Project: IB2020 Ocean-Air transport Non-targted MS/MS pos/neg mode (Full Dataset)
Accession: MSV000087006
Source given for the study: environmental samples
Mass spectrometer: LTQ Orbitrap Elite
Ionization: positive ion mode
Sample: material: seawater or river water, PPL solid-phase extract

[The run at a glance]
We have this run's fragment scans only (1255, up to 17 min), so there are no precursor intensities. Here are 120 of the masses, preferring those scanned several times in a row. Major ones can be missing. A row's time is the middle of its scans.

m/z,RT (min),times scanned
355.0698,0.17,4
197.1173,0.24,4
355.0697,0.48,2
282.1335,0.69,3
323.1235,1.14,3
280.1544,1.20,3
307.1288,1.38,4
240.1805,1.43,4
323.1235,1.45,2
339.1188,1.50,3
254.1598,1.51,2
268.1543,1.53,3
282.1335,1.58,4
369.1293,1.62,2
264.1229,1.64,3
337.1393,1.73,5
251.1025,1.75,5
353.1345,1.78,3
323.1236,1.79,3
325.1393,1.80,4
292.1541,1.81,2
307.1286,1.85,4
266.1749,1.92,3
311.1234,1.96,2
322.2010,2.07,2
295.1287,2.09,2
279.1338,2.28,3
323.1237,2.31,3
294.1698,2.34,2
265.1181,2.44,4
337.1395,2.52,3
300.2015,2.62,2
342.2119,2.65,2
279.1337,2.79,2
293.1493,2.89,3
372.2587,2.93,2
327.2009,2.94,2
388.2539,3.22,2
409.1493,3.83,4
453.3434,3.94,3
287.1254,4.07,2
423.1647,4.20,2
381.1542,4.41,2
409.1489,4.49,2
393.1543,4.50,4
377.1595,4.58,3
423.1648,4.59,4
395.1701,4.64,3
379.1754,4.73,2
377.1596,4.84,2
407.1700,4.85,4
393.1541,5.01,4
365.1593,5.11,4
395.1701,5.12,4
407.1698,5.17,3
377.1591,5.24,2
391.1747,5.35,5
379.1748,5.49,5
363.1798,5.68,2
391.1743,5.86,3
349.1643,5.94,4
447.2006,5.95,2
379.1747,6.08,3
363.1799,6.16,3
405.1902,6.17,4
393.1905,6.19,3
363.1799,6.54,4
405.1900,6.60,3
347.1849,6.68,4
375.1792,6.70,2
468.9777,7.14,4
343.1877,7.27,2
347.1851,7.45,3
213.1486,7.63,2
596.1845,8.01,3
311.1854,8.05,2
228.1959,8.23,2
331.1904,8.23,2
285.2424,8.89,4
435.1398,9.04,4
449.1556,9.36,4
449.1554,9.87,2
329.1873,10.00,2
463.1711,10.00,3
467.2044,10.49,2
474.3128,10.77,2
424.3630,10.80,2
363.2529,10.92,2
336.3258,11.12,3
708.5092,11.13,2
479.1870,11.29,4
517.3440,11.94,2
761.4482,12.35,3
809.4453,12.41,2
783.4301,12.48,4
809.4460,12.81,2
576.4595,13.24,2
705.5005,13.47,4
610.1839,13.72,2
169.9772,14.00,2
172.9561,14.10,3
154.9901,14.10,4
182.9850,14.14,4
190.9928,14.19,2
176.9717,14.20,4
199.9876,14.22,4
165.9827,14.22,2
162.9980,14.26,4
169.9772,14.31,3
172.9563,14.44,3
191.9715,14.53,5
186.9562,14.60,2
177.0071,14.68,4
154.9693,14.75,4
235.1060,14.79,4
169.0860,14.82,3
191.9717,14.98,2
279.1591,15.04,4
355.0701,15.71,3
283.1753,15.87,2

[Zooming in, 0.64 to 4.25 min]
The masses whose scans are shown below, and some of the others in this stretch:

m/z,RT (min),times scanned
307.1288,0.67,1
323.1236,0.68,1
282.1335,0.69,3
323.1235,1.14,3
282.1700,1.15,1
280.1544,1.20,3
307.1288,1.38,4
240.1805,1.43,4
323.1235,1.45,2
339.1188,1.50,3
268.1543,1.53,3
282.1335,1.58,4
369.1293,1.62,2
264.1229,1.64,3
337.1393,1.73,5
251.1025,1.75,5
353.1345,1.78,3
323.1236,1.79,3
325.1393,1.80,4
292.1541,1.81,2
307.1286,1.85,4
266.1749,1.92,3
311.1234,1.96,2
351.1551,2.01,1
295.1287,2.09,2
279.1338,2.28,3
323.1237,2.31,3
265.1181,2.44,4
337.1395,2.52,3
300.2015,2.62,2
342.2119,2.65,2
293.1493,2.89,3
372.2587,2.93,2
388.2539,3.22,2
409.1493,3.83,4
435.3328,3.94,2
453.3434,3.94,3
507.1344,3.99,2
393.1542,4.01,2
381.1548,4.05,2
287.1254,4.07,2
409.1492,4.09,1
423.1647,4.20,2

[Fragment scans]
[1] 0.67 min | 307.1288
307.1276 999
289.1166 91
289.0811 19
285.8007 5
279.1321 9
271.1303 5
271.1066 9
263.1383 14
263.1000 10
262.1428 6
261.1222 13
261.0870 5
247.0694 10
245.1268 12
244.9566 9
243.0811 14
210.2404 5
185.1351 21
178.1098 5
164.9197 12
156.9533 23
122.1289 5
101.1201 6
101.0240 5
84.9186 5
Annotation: Tentative composition C15H19N2O5+.
Peak assignments:
245.1268 C14H17N2O2+ loss of CH2O3
247.0694 C12H11N2O4+ loss of C3H8O
261.1222 C14H17N2O3+ loss of CH2O2
263.1383 C14H19N2O3+ loss of CO2
271.1066 C15H15N2O3+ loss of 2 H2O
279.1321 C14H19N2O4+ loss of CO
289.1166 C15H17N2O4+ loss of H2O
307.1276 precursor

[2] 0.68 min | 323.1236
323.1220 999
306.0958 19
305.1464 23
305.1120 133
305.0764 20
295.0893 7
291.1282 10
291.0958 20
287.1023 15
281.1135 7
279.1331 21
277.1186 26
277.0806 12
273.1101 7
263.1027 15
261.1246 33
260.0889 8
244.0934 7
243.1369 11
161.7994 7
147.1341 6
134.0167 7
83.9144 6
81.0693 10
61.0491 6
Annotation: C15H19N2O6+; most likely C15H18N2O6 as [M+H]+. No structure assigned. This scan alone may not settle the call.
Peak assignments:
81.0693 C6H9+
277.0806 C13H13N2O5+ loss of C2H6O
279.1331 C14H19N2O4+ loss of CO2
287.1023 C15H15N2O4+ loss of 2 H2O
291.0958 C14H15N2O5+ loss of CH4O
305.1120 C15H17N2O5+ loss of H2O
306.0958 C15H16NO6+ loss of NH3
323.1220 precursor

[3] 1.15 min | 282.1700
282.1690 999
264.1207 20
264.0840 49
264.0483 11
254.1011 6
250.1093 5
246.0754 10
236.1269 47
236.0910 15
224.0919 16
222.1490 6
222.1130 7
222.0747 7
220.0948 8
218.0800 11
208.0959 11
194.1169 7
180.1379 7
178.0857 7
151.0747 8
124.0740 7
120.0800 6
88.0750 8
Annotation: C15H24NO4+; most likely C15H23NO4 as [M+H]+. No structure assigned.

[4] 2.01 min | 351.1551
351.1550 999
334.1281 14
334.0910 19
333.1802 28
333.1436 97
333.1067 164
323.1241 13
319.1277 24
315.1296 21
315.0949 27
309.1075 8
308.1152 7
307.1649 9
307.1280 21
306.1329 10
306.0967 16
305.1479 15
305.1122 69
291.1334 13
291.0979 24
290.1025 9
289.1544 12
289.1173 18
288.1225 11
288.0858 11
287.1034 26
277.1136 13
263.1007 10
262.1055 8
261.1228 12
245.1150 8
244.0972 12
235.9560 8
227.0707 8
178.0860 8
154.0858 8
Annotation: Tentative composition C17H23N2O6+.

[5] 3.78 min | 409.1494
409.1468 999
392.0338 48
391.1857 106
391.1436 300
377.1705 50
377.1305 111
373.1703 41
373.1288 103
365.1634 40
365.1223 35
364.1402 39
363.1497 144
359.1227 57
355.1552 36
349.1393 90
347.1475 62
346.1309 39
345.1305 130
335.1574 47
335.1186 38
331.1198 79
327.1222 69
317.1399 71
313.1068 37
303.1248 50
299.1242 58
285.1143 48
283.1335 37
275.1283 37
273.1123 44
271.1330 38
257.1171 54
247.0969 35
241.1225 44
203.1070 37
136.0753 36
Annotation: Tentative composition C20H25O9+.

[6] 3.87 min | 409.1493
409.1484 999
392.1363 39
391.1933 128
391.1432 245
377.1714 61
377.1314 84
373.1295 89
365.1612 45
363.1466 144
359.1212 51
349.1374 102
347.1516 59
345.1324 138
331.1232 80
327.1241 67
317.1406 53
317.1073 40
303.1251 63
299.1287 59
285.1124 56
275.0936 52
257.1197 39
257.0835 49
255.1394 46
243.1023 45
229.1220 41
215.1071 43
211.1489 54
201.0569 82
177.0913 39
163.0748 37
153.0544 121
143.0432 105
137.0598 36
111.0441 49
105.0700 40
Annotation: Tentative composition C20H25O9+.

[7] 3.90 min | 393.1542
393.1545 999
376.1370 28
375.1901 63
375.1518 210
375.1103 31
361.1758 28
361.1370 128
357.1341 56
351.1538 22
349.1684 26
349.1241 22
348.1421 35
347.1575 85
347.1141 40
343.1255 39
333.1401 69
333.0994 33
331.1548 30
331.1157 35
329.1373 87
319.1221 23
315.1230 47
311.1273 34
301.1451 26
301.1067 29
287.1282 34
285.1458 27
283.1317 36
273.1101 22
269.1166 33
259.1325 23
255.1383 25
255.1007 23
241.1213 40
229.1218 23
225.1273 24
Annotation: Tentative composition C20H25O8+.

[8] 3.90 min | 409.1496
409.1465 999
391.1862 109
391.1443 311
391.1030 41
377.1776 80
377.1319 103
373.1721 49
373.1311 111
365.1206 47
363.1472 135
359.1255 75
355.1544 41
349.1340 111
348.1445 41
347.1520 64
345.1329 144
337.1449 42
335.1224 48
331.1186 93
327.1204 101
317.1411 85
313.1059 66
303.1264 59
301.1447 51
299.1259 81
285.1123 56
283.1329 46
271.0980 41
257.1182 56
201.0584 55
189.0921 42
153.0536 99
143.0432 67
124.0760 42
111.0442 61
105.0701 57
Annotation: Tentative composition C20H25O9+. This scan alone may not settle the call.

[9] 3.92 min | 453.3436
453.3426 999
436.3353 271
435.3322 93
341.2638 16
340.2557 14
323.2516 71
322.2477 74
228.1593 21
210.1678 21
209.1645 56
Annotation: Ion formula C24H45N4O4+; adduct and structure open.

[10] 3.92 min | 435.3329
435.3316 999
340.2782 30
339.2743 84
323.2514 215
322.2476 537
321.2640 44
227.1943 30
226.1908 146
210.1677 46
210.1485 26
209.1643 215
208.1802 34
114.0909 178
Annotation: Tentative composition C24H43N4O3+.
Peak assignments:
114.0909 C6H12NO+
208.1802 C12H22N3+
209.1643 C12H21N2O+
210.1485 C12H20NO2+
226.1908 C12H24N3O+
321.2640 C18H33N4O+
322.2476 C18H32N3O2+
339.2743 C18H35N4O2+ loss of C6H8O
435.3316 precursor

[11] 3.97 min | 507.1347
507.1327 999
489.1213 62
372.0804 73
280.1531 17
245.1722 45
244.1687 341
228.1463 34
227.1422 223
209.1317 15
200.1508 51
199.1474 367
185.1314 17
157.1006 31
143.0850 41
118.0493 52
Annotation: Neutral losses: H2O to 489.1213. Low-mass fragments fit 157.1006 C12H13+, 143.0850 C11H11+, 118.0493 C4H8NO3+.

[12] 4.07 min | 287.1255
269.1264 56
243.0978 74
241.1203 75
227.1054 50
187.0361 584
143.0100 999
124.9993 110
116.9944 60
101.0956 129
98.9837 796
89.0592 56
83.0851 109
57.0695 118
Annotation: C10H24O7P+; most likely C10H23O7P as [M+H]+. No structure assigned. Class: Organic phosphoric acids and derivatives.
Possible structures for C10H23O7P [M+H]+ (probability):
CCCCOCCOP(=O)(OCCO)OCCO (in silico): 7%
CCCCOCCOP(=O)(O)OCCOCCO (in silico): 4%
something else: 89%
Peak assignments:
57.0695 C4H9+
83.0851 C6H11+
89.0592 C4H9O2+
98.9837 H4O4P+
101.0956 C6H13O+
124.9993 C2H6O4P+
143.0100 C2H8O5P+
187.0361 C4H12O6P+
243.0978 C8H20O6P+ loss of C2H4O

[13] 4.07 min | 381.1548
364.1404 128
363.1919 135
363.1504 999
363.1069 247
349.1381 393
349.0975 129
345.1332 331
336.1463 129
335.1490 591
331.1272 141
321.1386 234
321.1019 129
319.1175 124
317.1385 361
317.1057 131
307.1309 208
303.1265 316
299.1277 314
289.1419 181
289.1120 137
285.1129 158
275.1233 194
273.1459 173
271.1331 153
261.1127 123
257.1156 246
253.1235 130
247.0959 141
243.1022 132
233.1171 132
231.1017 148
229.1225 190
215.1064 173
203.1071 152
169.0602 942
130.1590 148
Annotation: Neutral losses: 2 H2O to 345.1332, CH2O2 to 335.1490, CH2O2 + H2O to 317.1385. Low-mass fragments fit 169.0602 C7H9N2O3+, 130.1590 C8H20N+.

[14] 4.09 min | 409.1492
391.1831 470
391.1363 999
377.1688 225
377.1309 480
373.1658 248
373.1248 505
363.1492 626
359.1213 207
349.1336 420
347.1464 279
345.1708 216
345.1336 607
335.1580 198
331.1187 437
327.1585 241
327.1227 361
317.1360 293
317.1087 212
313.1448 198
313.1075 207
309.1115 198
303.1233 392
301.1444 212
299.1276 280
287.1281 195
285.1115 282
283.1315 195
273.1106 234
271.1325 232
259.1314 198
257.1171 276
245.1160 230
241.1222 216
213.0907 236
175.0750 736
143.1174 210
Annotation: Neutral losses: H2O to 391.1363. Low-mass fragments fit 143.1174 C7H15N2O+.

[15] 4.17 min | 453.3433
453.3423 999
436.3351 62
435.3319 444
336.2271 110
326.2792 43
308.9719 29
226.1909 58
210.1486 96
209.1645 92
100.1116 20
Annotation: Tentatively O=C1CCCCC(=O)NCCCCCCNC(=O)CCCCC(=O)NCCCCCCN1 (C24H44N4O4, [M+H]+). Class: Lactams.
Possible structures for C24H44N4O4 [M+H]+ (probability):
O=C1CCCCC(=O)NCCCCCCNC(=O)CCCCC(=O)NCCCCCCN1: 64%
O=C1CCCCCNC(=O)CCCCCNC(=O)CCCCCNC(=O)CCCCCN1: 8%
something else: 28%
Peak assignments:
100.1116 C6H14N+
209.1645 C12H21N2O+
210.1486 C12H20NO2+
226.1909 C12H24N3O+
326.2792 C18H36N3O2+
336.2271 C18H30N3O3+
435.3319 C24H43N4O3+ loss of H2O
453.3423 precursor

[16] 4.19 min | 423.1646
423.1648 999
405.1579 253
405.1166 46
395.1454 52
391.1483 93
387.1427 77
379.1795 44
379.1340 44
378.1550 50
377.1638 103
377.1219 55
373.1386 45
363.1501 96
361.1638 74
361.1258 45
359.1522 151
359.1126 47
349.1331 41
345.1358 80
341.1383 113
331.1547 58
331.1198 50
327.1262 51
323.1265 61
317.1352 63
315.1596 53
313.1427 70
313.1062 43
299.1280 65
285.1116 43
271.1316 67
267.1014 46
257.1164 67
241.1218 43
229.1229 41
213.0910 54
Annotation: C21H27O9+; most likely C21H26O9 as [M+H]+. No structure assigned.

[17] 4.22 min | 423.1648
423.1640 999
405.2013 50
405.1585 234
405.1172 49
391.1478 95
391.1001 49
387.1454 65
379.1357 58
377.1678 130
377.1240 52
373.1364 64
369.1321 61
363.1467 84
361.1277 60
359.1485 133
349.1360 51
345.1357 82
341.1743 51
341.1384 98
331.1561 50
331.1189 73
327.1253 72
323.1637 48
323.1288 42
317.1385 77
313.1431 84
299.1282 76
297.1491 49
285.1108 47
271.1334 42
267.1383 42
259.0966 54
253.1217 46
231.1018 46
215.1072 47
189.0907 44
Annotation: C21H27O9+; most likely C21H26O9 as [M+H]+. No structure assigned.

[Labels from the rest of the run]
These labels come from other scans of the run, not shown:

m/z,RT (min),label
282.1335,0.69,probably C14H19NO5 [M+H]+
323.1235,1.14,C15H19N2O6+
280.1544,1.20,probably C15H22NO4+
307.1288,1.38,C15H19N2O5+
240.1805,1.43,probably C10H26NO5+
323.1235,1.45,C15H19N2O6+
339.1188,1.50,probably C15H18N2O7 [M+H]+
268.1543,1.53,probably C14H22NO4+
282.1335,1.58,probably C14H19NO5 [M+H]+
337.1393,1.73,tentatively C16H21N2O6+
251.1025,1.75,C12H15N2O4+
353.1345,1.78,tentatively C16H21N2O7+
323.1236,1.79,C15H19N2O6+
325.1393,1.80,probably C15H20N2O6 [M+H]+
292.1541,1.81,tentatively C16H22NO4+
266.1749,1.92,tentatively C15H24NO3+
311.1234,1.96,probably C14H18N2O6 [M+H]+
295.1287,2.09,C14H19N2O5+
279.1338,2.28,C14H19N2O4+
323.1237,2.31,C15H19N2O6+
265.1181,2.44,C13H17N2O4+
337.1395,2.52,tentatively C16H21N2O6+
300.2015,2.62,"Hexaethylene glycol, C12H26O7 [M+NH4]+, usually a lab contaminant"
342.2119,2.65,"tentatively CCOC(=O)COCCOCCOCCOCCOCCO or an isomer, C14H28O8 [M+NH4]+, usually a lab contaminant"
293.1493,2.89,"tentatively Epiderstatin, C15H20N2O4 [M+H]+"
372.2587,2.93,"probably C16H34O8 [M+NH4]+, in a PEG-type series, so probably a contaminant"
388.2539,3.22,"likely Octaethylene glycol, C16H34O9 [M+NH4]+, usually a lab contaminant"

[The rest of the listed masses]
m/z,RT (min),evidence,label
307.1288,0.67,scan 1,tentatively C15H19N2O5+
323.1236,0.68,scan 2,probably C15H18N2O6 [M+H]+
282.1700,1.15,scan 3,probably C15H23NO4 [M+H]+
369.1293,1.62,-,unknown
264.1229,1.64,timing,probably [M+H-H2O]+ of the molecule that gives 282.1335 (C14H19NO5)
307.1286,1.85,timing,probably [M+H-H2O]+ of the molecule that gives 325.1393 (C15H20N2O6)
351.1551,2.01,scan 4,tentatively C17H23N2O6+
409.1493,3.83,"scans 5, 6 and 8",tentatively C20H25O9+
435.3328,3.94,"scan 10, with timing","probably [M+H-H2O]+ of the molecule that gives 453.3434 (tentatively O=C1CCCCC(=O)NCCCCCCNC(=O)CCCCC(=O)NCCCCCCN1), usually a lab contaminant"
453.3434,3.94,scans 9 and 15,"tentatively O=C1CCCCC(=O)NCCCCCCNC(=O)CCCCC(=O)NCCCCCCN1, C24H44N4O4 [M+H]+, usually a lab contaminant"
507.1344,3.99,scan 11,unknown
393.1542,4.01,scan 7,tentatively C20H25O8+
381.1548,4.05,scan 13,unknown
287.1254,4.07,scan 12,probably C10H23O7P [M+H]+
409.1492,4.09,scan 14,unknown
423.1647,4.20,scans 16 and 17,probably C21H26O9 [M+H]+

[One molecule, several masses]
- At 1.58 min, 2 masses probably come from one molecule, C14H19NO5: 282.1335 [M+H]+ and 264.1229 [M+H-H2O]+.
- At 1.80 min, 2 masses probably come from one molecule, C15H20N2O6: 325.1393 [M+H]+ and 307.1286 [M+H-H2O]+.
- At 3.94 min, 2 masses probably come from one molecule, tentatively O=C1CCCCC(=O)NCCCCCCNC(=O)CCCCC(=O)NCCCCCCN1 (C24H44N4O4), usually a lab contaminant: 453.3434 [M+H]+ and 435.3328 [M+H-H2O]+.